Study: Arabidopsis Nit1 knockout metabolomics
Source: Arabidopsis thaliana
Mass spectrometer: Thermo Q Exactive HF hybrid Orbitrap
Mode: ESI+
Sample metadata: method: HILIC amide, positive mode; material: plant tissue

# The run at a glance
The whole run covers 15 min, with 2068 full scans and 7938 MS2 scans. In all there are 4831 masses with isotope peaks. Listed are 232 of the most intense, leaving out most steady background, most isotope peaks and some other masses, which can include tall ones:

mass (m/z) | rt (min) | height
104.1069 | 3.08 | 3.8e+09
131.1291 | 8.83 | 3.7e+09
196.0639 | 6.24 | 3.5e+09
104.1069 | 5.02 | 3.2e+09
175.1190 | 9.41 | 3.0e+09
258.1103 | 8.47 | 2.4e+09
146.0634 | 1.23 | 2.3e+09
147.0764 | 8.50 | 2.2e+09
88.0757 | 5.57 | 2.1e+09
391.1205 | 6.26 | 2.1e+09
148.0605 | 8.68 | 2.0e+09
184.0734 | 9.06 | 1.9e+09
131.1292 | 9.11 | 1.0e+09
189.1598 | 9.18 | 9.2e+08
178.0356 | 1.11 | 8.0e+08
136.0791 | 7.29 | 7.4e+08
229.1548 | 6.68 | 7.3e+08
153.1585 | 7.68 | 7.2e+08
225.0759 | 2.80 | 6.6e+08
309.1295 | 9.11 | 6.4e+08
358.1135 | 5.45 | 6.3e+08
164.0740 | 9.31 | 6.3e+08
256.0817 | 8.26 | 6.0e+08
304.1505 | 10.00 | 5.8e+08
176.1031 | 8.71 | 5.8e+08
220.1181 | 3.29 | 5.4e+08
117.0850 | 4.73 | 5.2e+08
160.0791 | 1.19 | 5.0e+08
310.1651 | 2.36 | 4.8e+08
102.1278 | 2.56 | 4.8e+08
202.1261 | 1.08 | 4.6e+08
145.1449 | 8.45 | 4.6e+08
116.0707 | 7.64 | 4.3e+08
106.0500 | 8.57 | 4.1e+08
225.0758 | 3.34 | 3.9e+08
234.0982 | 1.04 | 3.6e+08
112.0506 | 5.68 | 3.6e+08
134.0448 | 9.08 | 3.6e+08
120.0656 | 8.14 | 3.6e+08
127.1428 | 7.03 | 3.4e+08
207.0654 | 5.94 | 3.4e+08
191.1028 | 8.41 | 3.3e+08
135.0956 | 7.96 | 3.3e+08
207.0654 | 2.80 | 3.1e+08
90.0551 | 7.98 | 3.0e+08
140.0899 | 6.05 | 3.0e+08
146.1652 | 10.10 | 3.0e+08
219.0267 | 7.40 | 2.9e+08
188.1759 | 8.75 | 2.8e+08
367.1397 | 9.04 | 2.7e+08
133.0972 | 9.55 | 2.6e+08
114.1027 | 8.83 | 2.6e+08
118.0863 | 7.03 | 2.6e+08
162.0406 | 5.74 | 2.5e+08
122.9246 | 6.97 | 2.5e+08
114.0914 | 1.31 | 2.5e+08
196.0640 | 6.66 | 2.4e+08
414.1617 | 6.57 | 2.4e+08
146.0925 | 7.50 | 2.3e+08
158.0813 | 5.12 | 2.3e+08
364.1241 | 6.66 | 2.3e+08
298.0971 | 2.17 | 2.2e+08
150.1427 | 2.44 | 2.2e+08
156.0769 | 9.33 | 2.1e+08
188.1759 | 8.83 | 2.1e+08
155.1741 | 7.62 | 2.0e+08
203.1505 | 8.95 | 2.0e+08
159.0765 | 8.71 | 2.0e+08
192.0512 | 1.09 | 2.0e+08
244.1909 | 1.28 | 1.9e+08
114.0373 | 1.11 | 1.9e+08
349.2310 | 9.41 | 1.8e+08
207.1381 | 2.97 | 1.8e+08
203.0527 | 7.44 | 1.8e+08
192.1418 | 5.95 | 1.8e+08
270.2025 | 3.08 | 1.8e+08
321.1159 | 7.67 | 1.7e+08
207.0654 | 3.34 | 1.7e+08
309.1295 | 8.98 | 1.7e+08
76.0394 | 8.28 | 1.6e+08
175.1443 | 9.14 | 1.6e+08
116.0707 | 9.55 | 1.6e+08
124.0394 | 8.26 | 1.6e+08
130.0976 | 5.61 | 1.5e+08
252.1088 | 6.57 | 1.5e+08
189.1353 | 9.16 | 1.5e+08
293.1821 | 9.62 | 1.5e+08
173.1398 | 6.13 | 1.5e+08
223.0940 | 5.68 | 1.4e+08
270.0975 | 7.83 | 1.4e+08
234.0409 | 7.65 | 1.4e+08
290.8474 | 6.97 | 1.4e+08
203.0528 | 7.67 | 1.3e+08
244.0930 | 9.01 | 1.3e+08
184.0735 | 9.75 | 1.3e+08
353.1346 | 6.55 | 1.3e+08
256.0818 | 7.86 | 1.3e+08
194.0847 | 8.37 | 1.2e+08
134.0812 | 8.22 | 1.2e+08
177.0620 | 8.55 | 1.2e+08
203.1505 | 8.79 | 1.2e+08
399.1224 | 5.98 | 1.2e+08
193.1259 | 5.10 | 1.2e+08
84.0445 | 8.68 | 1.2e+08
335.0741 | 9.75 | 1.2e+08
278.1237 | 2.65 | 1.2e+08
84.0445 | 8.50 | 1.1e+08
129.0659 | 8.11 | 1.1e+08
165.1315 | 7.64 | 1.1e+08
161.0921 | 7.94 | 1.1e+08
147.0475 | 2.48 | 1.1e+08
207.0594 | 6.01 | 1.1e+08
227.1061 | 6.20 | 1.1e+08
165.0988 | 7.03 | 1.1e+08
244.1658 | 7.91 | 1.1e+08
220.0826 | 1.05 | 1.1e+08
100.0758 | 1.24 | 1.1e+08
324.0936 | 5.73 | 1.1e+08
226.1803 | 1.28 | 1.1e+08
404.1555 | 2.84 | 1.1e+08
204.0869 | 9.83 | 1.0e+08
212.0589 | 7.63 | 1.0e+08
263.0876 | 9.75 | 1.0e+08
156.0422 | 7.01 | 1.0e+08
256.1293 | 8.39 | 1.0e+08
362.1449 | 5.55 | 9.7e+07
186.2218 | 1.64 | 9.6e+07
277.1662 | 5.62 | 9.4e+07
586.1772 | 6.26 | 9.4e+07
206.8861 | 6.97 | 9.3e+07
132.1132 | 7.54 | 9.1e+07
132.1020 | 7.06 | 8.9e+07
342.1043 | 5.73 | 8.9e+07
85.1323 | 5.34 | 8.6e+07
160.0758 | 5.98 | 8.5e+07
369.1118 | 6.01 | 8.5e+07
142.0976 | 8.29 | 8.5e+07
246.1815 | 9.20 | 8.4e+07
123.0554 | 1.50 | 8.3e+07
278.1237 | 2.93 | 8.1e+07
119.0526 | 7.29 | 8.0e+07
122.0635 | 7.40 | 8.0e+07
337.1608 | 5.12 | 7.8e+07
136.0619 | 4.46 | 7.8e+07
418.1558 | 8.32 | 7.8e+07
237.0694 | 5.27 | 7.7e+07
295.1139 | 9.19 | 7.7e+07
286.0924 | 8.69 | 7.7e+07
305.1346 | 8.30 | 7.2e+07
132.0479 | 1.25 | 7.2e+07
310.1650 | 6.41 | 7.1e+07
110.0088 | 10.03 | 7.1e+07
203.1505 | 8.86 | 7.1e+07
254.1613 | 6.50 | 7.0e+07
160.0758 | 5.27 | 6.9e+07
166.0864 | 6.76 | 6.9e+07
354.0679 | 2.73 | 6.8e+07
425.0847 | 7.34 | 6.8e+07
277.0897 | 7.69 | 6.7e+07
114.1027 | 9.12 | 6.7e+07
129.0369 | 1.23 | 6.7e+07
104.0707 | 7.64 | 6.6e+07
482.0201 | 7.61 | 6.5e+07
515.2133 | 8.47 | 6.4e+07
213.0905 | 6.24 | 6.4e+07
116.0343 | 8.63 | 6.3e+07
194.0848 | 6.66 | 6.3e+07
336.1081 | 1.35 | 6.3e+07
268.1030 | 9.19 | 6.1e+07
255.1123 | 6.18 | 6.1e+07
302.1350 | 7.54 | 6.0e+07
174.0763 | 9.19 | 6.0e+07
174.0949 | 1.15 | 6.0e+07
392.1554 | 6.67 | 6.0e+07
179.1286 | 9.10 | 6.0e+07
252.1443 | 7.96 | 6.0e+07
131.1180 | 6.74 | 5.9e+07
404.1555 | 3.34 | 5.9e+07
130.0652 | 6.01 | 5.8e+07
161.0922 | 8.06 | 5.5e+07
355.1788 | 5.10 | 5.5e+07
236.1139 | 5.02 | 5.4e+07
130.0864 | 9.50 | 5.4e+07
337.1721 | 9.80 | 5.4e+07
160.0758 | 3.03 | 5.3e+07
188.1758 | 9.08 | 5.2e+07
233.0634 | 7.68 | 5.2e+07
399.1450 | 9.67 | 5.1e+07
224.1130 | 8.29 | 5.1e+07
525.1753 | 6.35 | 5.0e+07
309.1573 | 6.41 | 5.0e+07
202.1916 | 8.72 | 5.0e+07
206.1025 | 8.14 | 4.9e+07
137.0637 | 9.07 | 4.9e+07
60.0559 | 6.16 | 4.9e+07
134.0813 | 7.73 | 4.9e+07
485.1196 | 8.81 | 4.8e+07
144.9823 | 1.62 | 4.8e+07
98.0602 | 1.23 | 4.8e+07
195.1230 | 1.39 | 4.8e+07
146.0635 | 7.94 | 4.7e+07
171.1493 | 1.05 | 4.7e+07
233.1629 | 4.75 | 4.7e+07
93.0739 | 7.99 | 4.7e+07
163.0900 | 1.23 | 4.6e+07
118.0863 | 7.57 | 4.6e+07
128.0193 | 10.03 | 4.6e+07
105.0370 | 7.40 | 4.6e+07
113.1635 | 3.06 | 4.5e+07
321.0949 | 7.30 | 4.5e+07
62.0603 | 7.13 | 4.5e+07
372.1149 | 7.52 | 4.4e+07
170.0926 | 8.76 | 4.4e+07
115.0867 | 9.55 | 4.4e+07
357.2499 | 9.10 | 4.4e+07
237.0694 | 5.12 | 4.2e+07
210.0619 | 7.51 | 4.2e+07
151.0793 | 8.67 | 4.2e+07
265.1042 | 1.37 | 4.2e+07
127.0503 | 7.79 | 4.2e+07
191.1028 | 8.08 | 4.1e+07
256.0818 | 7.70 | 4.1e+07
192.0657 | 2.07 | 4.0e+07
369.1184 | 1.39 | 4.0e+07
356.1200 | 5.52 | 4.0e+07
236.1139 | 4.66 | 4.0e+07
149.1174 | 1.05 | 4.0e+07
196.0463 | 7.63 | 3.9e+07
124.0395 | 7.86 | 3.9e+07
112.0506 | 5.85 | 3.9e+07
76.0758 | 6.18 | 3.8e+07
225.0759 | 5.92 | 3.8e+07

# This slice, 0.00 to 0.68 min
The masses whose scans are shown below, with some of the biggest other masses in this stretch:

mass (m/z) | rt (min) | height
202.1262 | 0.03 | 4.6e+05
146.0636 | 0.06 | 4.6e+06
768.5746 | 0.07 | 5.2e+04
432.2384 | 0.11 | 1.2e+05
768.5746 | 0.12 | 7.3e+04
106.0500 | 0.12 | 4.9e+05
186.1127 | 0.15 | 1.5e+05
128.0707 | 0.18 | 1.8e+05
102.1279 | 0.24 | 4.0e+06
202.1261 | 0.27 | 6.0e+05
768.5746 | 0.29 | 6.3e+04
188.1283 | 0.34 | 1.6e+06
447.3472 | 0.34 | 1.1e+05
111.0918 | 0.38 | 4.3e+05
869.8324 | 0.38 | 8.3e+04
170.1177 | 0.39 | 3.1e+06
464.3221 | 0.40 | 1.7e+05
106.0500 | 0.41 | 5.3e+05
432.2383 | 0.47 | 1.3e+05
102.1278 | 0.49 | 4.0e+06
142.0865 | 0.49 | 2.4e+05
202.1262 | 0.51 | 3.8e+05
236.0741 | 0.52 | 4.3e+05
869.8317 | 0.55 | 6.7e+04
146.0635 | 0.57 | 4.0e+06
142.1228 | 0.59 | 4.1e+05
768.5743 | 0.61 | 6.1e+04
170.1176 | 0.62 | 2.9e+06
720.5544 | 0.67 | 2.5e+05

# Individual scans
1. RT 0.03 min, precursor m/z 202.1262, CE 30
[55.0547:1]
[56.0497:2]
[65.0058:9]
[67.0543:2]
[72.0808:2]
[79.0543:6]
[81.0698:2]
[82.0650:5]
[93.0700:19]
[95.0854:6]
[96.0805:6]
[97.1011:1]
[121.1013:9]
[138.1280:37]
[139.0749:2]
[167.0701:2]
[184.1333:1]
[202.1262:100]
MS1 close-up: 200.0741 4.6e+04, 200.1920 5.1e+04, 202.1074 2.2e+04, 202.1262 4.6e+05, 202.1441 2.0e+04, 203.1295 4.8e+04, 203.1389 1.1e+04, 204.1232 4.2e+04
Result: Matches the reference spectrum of 9-methanesulfinylnonanenitrile. Formula C10H19NOS, ion [M+H]+, structure CS(=O)CCCCCCCCC#N.
Peak formulas, by exact mass: m/z 79.0543 C6H7+; m/z 81.0698 C6H9+; m/z 82.0650 C5H8N+ (piece *CCCCC#N); m/z 93.0700 C7H9+; m/z 95.0854 C7H11+; m/z 96.0805 C6H10N+ (piece *CCCCCC#N); m/z 121.1013 C9H13+; m/z 138.1280 C9H16N+ (piece *CCCCCCCCC#N); m/z 202.1262 precursor

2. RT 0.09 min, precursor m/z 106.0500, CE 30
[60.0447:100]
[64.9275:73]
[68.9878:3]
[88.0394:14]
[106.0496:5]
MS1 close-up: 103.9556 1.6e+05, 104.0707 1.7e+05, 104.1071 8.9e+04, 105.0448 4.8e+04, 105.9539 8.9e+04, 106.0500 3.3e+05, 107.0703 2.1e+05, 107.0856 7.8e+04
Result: Likely formula C3H7NO3 ([M+H]+, ion C3H8NO3+). Confidence 0.97. Class: Carboxylic acids and derivatives.
Peak formulas, by exact mass: m/z 60.0447 C2H6NO+; m/z 88.0394 C3H6NO2+; m/z 106.0496 precursor
Ranked candidates for C3H7NO3 [M+H]+: SERINE, NC(CO)C(=O)O, p=41%; not listed, p=59%

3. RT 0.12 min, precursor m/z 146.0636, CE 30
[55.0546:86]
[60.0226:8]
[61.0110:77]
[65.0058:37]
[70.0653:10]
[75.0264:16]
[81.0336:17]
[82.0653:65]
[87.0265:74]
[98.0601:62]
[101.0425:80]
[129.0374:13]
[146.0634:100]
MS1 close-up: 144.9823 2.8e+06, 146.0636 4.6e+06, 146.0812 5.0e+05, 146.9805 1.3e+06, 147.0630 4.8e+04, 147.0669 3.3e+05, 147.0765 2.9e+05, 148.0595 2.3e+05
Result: The ion is C6H12NOS+. Confidence 1.00. Class: Sulfoxides.
Peak formulas, by exact mass: m/z 55.0546 C4H7+; m/z 61.0110 C2H5S+; m/z 65.0058 CH5OS+; m/z 70.0653 C4H8N+; m/z 75.0264 C3H7S+; m/z 81.0336 C5H5O+; m/z 82.0653 C5H8N+; m/z 87.0265 C4H7S+; m/z 98.0601 C5H8NO+; m/z 101.0425 C5H9S+; m/z 129.0374 C6H9OS+; m/z 146.0634 precursor

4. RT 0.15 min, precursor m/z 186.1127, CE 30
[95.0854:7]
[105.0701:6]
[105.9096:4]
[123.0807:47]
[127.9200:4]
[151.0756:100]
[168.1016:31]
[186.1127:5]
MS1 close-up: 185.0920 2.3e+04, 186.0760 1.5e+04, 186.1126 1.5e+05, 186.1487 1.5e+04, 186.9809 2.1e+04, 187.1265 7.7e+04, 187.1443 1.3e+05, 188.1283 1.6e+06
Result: The ion is C9H16NO3+. Confidence 1.00.
Peak formulas, by exact mass: m/z 95.0854 C7H11+; m/z 105.0701 C8H9+; m/z 123.0807 C8H11O+; m/z 151.0756 C9H11O2+; m/z 168.1016 C9H14NO2+; m/z 186.1127 precursor

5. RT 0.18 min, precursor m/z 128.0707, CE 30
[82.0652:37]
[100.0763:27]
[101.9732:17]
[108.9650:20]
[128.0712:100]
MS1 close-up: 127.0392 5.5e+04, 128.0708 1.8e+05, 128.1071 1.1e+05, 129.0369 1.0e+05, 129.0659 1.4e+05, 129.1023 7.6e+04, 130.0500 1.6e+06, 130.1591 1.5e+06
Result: The ion is C6H10NO2+. Confidence 0.98. Class: Carboxylic acids and derivatives.
Peak formulas, by exact mass: m/z 82.0652 C5H8N+; m/z 100.0763 C5H10NO+; m/z 128.0712 precursor
Ranked candidates for C6H9NO2 [M+H]+: 6-oxa-2-azabicyclo[3.2.1]octan-7-one, O=C1OC2CCNC1C2, p=6%; 3,5-dimethyl-2,3-dihydro-1,4-oxazin-6-one, CC1=NC(C)COC1=O, p=4%; not listed, p=90%

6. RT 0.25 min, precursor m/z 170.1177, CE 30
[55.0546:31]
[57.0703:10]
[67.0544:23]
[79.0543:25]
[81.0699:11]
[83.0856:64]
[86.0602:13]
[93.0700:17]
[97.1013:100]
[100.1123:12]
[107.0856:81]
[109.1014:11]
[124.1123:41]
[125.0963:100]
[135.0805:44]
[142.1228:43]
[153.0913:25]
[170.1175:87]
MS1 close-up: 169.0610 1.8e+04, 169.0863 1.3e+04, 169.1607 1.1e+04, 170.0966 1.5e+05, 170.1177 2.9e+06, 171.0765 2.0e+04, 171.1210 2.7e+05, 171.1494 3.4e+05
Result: The ion is C9H16NO2+. Confidence 1.00.
Peak formulas, by exact mass: m/z 55.0546 C4H7+; m/z 57.0703 C4H9+; m/z 67.0544 C5H7+; m/z 79.0543 C6H7+; m/z 81.0699 C6H9+; m/z 83.0856 C6H11+; m/z 86.0602 C4H8NO+; m/z 93.0700 C7H9+; m/z 97.1013 C7H13+; m/z 100.1123 C6H14N+; m/z 107.0856 C8H11+; m/z 109.1014 C8H13+; m/z 124.1123 C8H14N+; m/z 125.0963 C8H13O+; m/z 135.0805 C9H11O+; m/z 142.1228 C8H16NO+; m/z 153.0913 C9H13O2+; m/z 170.1175 precursor

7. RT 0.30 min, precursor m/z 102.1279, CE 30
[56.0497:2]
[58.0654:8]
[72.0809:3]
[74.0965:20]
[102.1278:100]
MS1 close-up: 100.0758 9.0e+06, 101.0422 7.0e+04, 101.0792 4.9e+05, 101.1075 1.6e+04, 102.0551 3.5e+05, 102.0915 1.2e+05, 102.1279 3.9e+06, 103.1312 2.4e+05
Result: Likely formula C6H15N ([M+H]+, ion C6H16N+). Confidence 0.92.
Peak formulas, by exact mass: m/z 58.0654 C3H8N+; m/z 72.0809 C4H10N+; m/z 74.0965 C4H12N+; m/z 102.1278 precursor
Ranked candidates for C6H15N [M+H]+: Triethylamine, CCN(CC)CC, p=45%; not listed, p=55%

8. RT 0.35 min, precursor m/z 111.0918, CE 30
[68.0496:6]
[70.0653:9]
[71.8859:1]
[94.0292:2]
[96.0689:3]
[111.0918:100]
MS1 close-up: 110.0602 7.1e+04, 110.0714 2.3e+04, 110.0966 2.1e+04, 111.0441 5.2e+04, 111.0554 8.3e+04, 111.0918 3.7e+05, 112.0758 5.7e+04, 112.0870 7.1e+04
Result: The ion is C6H11N2+. Confidence 0.99.
Peak formulas, by exact mass: m/z 68.0496 C4H6N+; m/z 70.0653 C4H8N+; m/z 111.0918 precursor

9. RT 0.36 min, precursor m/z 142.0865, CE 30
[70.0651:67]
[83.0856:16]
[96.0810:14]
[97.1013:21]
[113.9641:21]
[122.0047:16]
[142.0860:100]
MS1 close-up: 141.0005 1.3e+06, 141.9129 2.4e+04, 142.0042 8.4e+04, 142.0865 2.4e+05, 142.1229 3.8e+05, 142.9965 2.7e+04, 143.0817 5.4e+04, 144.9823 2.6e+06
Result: The ion is C7H12NO2+. Confidence 1.00.
Peak formulas, by exact mass: m/z 70.0651 C4H8N+; m/z 83.0856 C6H11+; m/z 96.0810 C6H10N+; m/z 142.0860 precursor
Ranked candidates: 1-(1-hydroxyethyl)pyrrolidine-2-carboxylic acid, CC(O)N1CCCC1C(=O)O as [M+H-H2O]+, p=13%; CC1OC(=O)C2CCCN12 as [M+H]+, p=3%; not listed, p=84%

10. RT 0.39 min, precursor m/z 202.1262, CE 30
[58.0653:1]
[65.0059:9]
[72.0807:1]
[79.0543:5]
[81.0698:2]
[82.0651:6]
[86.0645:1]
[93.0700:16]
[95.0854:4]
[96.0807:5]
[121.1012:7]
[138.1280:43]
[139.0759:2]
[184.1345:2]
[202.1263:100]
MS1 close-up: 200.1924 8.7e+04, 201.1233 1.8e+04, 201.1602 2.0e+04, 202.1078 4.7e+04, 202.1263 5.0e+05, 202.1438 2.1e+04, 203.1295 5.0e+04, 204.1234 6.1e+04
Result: Putatively 9-methanesulfinylnonanenitrile (C10H19NOS, [M+H]+): CS(=O)CCCCCCCCC#N No standard was run, so an isomer is possible.
Peak formulas, by exact mass: m/z 79.0543 C6H7+; m/z 81.0698 C6H9+; m/z 82.0651 C5H8N+ (piece *CCCCC#N); m/z 93.0700 C7H9+; m/z 95.0854 C7H11+; m/z 96.0807 C6H10N+ (piece *CCCCCC#N); m/z 121.1012 C9H13+; m/z 138.1280 C9H16N+ (piece *CCCCCCCCC#N); m/z 202.1263 precursor

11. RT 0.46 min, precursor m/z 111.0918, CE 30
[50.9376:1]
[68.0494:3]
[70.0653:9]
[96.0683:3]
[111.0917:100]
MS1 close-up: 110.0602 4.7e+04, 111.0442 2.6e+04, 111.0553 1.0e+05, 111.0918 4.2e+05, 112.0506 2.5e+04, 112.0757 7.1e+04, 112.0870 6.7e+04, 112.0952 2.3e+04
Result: The ion is C6H11N2+. Confidence 1.00.
Peak formulas, by exact mass: m/z 68.0494 C4H6N+; m/z 70.0653 C4H8N+; m/z 111.0917 precursor

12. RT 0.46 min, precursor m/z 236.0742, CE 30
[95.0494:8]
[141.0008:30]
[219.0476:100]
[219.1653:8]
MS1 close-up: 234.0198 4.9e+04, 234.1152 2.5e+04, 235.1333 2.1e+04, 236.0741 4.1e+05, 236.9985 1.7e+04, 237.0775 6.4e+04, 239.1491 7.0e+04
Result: C12H10O2S, seen as [M+NH4]+; assigned to Diphenylsulfone, O=S(=O)(c1ccccc1)c1ccccc1. Confidence 0.95.
Peak formulas, by exact mass: m/z 95.0494 C6H7O+; m/z 141.0008 C6H5O2S+ (piece *S(=O)(=O)c1ccccc1); m/z 219.0476 C12H11O2S+
Ranked candidates for C12H10O2S [M+NH4]+: Diphenylsulfone, O=S(=O)(c1ccccc1)c1ccccc1, p=95%; not listed, p=5%

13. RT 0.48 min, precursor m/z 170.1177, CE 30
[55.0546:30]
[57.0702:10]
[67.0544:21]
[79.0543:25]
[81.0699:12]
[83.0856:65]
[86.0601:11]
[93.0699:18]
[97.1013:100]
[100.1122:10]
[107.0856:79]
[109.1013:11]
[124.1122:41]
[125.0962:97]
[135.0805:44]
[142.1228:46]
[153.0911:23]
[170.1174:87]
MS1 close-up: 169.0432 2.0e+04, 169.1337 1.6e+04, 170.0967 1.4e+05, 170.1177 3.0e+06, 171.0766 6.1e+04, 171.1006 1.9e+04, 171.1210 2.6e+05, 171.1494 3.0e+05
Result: The ion is C9H16NO2+. Confidence 1.00.
Peak formulas, by exact mass: m/z 55.0546 C4H7+; m/z 57.0702 C4H9+; m/z 67.0544 C5H7+; m/z 79.0543 C6H7+; m/z 81.0699 C6H9+; m/z 83.0856 C6H11+; m/z 86.0601 C4H8NO+; m/z 93.0699 C7H9+; m/z 97.1013 C7H13+; m/z 100.1122 C6H14N+; m/z 107.0856 C8H11+; m/z 109.1013 C8H13+; m/z 124.1122 C8H14N+; m/z 125.0962 C8H13O+; m/z 135.0805 C9H11O+; m/z 142.1228 C8H16NO+; m/z 153.0911 C9H13O2+; m/z 170.1174 precursor

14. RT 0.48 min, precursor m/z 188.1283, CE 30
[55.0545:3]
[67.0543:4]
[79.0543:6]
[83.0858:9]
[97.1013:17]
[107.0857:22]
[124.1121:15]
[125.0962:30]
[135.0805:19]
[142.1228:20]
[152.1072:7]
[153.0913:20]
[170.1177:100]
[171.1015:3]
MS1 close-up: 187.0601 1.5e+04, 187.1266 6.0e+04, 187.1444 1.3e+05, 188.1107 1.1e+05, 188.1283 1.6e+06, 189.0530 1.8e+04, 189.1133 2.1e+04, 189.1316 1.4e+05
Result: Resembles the [M+H]+ spectrum of Azelaic acid (O=C(O)CCCCCCCC(=O)O, m/z 189.1121); the precursor differs by +HN -O. That gives C9H17NO3 ([M+H]+). Probably O replaced by NH (such as acid to amide); the site is not known. Treat the relationship as a lead only.
Peak formulas, by exact mass: m/z 55.0545 C4H7+; m/z 67.0543 C5H7+; m/z 79.0543 C6H7+; m/z 83.0858 C6H11+; m/z 97.1013 C7H13+; m/z 107.0857 C8H11+; m/z 124.1121 C8H14N+; m/z 125.0962 C8H13O+; m/z 135.0805 C9H11O+; m/z 142.1228 C8H16NO+; m/z 152.1072 C9H14NO+; m/z 153.0913 C9H13O2+; m/z 170.1177 C9H16NO2+; m/z 171.1015 C9H15O3+

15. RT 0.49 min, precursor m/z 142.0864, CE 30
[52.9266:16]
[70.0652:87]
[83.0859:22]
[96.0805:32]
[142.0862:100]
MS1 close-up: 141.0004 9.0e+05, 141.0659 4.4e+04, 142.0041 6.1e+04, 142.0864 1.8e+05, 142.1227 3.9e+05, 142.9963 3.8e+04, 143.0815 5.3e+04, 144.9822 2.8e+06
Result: The ion is C7H12NO2+. Confidence 0.99.
Peak formulas, by exact mass: m/z 70.0652 C4H8N+; m/z 83.0859 C6H11+; m/z 96.0805 C6H10N+; m/z 142.0862 precursor

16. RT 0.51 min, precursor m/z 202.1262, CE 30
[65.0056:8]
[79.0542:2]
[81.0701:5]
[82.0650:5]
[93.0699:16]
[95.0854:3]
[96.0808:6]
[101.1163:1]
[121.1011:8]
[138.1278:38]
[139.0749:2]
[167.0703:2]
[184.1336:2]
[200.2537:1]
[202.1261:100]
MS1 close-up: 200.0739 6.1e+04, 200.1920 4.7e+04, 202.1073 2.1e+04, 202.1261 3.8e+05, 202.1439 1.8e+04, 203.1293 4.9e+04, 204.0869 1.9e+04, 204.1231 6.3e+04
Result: [M+H]+ of C10H19NOS: 9-methanesulfinylnonanenitrile, C[S+]([O-])CCCCCCCCC#N, or an isomer much like it. Confidence 0.92.
Peak formulas, by exact mass: m/z 65.0056 CH5OS+; m/z 79.0542 C6H7+; m/z 81.0701 C6H9+; m/z 82.0650 C5H8N+; m/z 93.0699 C7H9+; m/z 95.0854 C7H11+; m/z 96.0808 C6H10N+; m/z 121.1011 C9H13+; m/z 138.1278 C9H16N+; m/z 202.1261 precursor
Ranked candidates for C10H19NOS [M+H]+: 9-methanesulfinylnonanenitrile, C[S+]([O-])CCCCCCCCC#N, p=47%; not listed, p=53%

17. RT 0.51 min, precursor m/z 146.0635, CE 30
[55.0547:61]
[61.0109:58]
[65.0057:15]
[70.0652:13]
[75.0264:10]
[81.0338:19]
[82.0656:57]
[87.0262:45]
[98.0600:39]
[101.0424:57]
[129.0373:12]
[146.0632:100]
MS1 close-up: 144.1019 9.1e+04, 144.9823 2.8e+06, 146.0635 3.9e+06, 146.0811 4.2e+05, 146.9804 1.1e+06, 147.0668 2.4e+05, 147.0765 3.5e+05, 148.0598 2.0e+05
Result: The ion is C6H12NOS+. Confidence 1.00.
Peak formulas, by exact mass: m/z 55.0547 C4H7+; m/z 61.0109 C2H5S+; m/z 65.0057 CH5OS+; m/z 70.0652 C4H8N+; m/z 75.0264 C3H7S+; m/z 81.0338 C5H5O+; m/z 82.0656 C5H8N+; m/z 87.0262 C4H7S+; m/z 98.0600 C5H8NO+; m/z 101.0424 C5H9S+; m/z 129.0373 C6H9OS+; m/z 146.0632 precursor

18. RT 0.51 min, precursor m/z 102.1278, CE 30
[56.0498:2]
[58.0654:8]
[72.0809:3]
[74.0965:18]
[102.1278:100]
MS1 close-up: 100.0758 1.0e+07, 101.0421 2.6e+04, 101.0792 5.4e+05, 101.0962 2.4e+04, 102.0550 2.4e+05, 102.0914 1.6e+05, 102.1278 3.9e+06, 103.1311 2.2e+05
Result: Likely formula C6H15N ([M+H]+, ion C6H16N+). Confidence 0.92. Class: Organonitrogen compounds.
Peak formulas, by exact mass: m/z 58.0654 C3H8N+; m/z 72.0809 C4H10N+; m/z 74.0965 C4H12N+; m/z 102.1278 precursor
Ranked candidates for C6H15N [M+H]+: Triethylamine, CCN(CC)CC, p=45%; not listed, p=55%

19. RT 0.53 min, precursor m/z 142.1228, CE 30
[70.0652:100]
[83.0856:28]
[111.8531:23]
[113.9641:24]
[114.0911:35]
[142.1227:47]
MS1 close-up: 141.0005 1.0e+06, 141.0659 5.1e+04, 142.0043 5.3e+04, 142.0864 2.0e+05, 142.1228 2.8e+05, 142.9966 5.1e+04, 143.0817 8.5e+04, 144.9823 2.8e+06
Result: The ion is C8H16NO+. Confidence 0.98.
Peak formulas, by exact mass: m/z 70.0652 C4H8N+; m/z 83.0856 C6H11+; m/z 114.0911 C6H12NO+; m/z 142.1227 precursor

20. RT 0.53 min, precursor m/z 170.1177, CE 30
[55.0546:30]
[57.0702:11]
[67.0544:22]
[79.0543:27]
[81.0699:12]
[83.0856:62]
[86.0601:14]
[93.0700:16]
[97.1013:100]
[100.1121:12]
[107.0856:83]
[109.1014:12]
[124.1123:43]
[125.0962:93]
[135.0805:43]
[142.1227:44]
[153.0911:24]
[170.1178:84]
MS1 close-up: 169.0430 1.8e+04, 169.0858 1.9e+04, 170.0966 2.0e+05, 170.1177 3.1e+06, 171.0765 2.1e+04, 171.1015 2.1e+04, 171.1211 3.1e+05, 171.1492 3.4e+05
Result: The ion is C9H16NO2+. Confidence 1.00.
Peak formulas, by exact mass: m/z 55.0546 C4H7+; m/z 57.0702 C4H9+; m/z 67.0544 C5H7+; m/z 79.0543 C6H7+; m/z 81.0699 C6H9+; m/z 83.0856 C6H11+; m/z 86.0601 C4H8NO+; m/z 93.0700 C7H9+; m/z 97.1013 C7H13+; m/z 100.1121 C6H14N+; m/z 107.0856 C8H11+; m/z 109.1014 C8H13+; m/z 124.1123 C8H14N+; m/z 125.0962 C8H13O+; m/z 135.0805 C9H11O+; m/z 142.1227 C8H16NO+; m/z 153.0911 C9H13O2+; m/z 170.1178 precursor

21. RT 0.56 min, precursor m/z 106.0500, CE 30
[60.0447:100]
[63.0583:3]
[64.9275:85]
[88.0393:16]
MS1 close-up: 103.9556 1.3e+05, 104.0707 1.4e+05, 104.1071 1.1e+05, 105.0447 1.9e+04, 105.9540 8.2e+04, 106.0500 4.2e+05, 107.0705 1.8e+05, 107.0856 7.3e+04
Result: Likely formula C3H7NO3 ([M+H]+, ion C3H8NO3+). Confidence 0.97.
Peak formulas, by exact mass: m/z 60.0447 C2H6NO+; m/z 88.0393 C3H6NO2+
Ranked candidates for C3H7NO3 [M+H]+: SERINE, NC(CO)C(=O)O, p=40%; not listed, p=60%

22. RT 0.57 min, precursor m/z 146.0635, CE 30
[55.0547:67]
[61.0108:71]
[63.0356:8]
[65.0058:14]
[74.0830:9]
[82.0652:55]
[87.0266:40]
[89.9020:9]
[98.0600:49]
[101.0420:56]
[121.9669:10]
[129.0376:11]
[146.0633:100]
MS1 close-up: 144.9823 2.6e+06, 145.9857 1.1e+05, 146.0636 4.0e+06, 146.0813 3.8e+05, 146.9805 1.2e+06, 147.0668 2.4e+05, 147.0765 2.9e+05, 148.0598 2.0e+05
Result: The ion is C6H12NOS+. Confidence 1.00. Class: Sulfoxides.
Peak formulas, by exact mass: m/z 55.0547 C4H7+; m/z 61.0108 C2H5S+; m/z 65.0058 CH5OS+; m/z 82.0652 C5H8N+; m/z 87.0266 C4H7S+; m/z 98.0600 C5H8NO+; m/z 101.0420 C5H9S+; m/z 129.0376 C6H9OS+; m/z 146.0633 precursor

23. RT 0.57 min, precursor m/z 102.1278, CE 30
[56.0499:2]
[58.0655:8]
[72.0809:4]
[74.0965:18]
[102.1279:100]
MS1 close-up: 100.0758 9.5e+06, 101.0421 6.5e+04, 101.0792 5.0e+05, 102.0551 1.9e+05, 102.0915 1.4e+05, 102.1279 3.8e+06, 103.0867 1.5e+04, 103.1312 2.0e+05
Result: Likely formula C6H15N ([M+H]+, ion C6H16N+). Confidence 0.92. Class: Organonitrogen compounds.
Peak formulas, by exact mass: m/z 58.0655 C3H8N+; m/z 72.0809 C4H10N+; m/z 74.0965 C4H12N+; m/z 102.1279 precursor
Ranked candidates for C6H15N [M+H]+: Triethylamine, CCN(CC)CC, p=45%; not listed, p=55%

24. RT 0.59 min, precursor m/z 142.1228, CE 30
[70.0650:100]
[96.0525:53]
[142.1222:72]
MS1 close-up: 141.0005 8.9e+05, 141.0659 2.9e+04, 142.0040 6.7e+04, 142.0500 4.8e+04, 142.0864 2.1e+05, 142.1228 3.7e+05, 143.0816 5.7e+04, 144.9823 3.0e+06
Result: The ion is C8H16NO+. Confidence 0.99.
Peak formulas, by exact mass: m/z 70.0650 C4H8N+; m/z 142.1222 precursor

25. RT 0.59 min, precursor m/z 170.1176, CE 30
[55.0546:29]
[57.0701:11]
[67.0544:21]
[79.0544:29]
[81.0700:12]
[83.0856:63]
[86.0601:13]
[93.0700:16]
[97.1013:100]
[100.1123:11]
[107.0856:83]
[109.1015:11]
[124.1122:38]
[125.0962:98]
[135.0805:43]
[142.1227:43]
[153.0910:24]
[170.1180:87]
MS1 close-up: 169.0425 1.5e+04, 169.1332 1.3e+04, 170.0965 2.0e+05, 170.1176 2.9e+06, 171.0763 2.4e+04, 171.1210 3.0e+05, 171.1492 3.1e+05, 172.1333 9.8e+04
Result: The ion is C9H16NO2+. Confidence 1.00.
Peak formulas, by exact mass: m/z 55.0546 C4H7+; m/z 57.0701 C4H9+; m/z 67.0544 C5H7+; m/z 79.0544 C6H7+; m/z 81.0700 C6H9+; m/z 83.0856 C6H11+; m/z 86.0601 C4H8NO+; m/z 93.0700 C7H9+; m/z 97.1013 C7H13+; m/z 100.1123 C6H14N+; m/z 107.0856 C8H11+; m/z 109.1015 C8H13+; m/z 124.1122 C8H14N+; m/z 125.0962 C8H13O+; m/z 135.0805 C9H11O+; m/z 142.1227 C8H16NO+; m/z 153.0910 C9H13O2+; m/z 170.1180 precursor

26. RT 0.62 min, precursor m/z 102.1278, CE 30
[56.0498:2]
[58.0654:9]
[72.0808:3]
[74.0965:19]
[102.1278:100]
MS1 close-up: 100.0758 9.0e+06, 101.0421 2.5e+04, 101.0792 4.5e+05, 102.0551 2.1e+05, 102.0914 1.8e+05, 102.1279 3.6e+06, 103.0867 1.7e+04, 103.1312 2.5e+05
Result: Likely formula C6H15N ([M+H]+, ion C6H16N+). Confidence 0.92.
Peak formulas, by exact mass: m/z 58.0654 C3H8N+; m/z 72.0808 C4H10N+; m/z 74.0965 C4H12N+; m/z 102.1278 precursor
Ranked candidates for C6H15N [M+H]+: Triethylamine, CCN(CC)CC, p=45%; not listed, p=55%

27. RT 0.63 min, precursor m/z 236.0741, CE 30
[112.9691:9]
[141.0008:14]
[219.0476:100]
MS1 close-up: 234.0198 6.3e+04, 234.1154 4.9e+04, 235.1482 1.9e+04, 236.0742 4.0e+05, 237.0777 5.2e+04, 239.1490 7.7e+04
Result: The ion is C12H14NO2S+. Confidence 1.00.
Peak formulas, by exact mass: m/z 112.9691 C4HO2S+; m/z 141.0008 C6H5O2S+; m/z 219.0476 C12H11O2S+

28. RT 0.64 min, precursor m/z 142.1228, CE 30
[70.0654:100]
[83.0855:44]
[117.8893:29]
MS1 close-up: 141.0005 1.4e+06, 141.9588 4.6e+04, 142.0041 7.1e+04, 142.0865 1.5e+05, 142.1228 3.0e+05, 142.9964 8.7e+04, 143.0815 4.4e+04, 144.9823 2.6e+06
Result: The ion is C8H16NO+. Confidence 0.98.
Peak formulas, by exact mass: m/z 70.0654 C4H8N+; m/z 83.0855 C6H11+

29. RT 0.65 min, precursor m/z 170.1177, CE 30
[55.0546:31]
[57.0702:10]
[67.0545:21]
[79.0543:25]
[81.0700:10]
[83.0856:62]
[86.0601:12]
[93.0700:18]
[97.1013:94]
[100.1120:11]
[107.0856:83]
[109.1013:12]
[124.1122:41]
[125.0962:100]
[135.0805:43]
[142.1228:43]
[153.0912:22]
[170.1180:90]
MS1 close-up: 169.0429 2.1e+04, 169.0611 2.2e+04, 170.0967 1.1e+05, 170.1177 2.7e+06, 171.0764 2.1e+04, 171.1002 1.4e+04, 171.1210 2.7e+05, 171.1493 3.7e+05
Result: The ion is C9H16NO2+. Confidence 1.00.
Peak formulas, by exact mass: m/z 55.0546 C4H7+; m/z 57.0702 C4H9+; m/z 67.0545 C5H7+; m/z 79.0543 C6H7+; m/z 81.0700 C6H9+; m/z 83.0856 C6H11+; m/z 86.0601 C4H8NO+; m/z 93.0700 C7H9+; m/z 97.1013 C7H13+; m/z 100.1120 C6H14N+; m/z 107.0856 C8H11+; m/z 109.1013 C8H13+; m/z 124.1122 C8H14N+; m/z 125.0962 C8H13O+; m/z 135.0805 C9H11O+; m/z 142.1228 C8H16NO+; m/z 153.0912 C9H13O2+; m/z 170.1180 precursor

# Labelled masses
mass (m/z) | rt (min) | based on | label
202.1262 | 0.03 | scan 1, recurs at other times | putatively 9-methanesulfinylnonanenitrile, C10H19NOS [M+H]+ (perhaps background, or a peak's tail)
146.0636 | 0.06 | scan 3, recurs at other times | C6H12NOS+ (perhaps background, or a peak's tail)
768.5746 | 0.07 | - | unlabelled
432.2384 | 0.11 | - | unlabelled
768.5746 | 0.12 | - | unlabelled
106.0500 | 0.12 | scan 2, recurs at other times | probably C3H7NO3 [M+H]+ (perhaps background, or a peak's tail)
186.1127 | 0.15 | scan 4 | C9H16NO3+
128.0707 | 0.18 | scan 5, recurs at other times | C6H10NO2+ (perhaps background, or a peak's tail)
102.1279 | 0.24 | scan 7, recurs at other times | probably C6H15N [M+H]+ (perhaps background, or a peak's tail)
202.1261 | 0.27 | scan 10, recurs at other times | putatively 9-methanesulfinylnonanenitrile, C10H19NOS [M+H]+ (perhaps background, or a peak's tail)
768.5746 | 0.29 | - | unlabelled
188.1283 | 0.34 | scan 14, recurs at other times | probably C9H17NO3 [M+H]+ (perhaps background, or a peak's tail)
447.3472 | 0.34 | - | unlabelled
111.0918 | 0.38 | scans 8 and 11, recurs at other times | C6H11N2+ (perhaps background, or a peak's tail)
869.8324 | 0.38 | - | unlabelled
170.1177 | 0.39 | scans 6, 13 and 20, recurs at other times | C9H16NO2+ (perhaps background, or a peak's tail)
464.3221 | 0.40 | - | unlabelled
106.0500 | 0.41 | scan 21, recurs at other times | probably C3H7NO3 [M+H]+ (perhaps background, or a peak's tail)
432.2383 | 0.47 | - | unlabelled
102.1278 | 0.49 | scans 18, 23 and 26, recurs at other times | probably C6H15N [M+H]+ (perhaps background, or a peak's tail)
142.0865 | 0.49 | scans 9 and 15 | C7H12NO2+
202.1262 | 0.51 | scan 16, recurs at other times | 9-methanesulfinylnonanenitrile or an isomer, C10H19NOS [M+H]+ (perhaps background, or a peak's tail)
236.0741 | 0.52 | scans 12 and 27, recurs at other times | Diphenylsulfone, C12H10O2S [M+NH4]+, usually a lab contaminant (perhaps background, or a peak's tail)
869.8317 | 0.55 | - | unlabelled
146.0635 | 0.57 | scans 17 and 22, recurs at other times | C6H12NOS+ (perhaps background, or a peak's tail)
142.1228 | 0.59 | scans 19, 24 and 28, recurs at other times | C8H16NO+ (perhaps background, or a peak's tail)
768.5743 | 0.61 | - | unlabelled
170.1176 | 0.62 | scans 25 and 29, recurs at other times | C9H16NO2+ (perhaps background, or a peak's tail)
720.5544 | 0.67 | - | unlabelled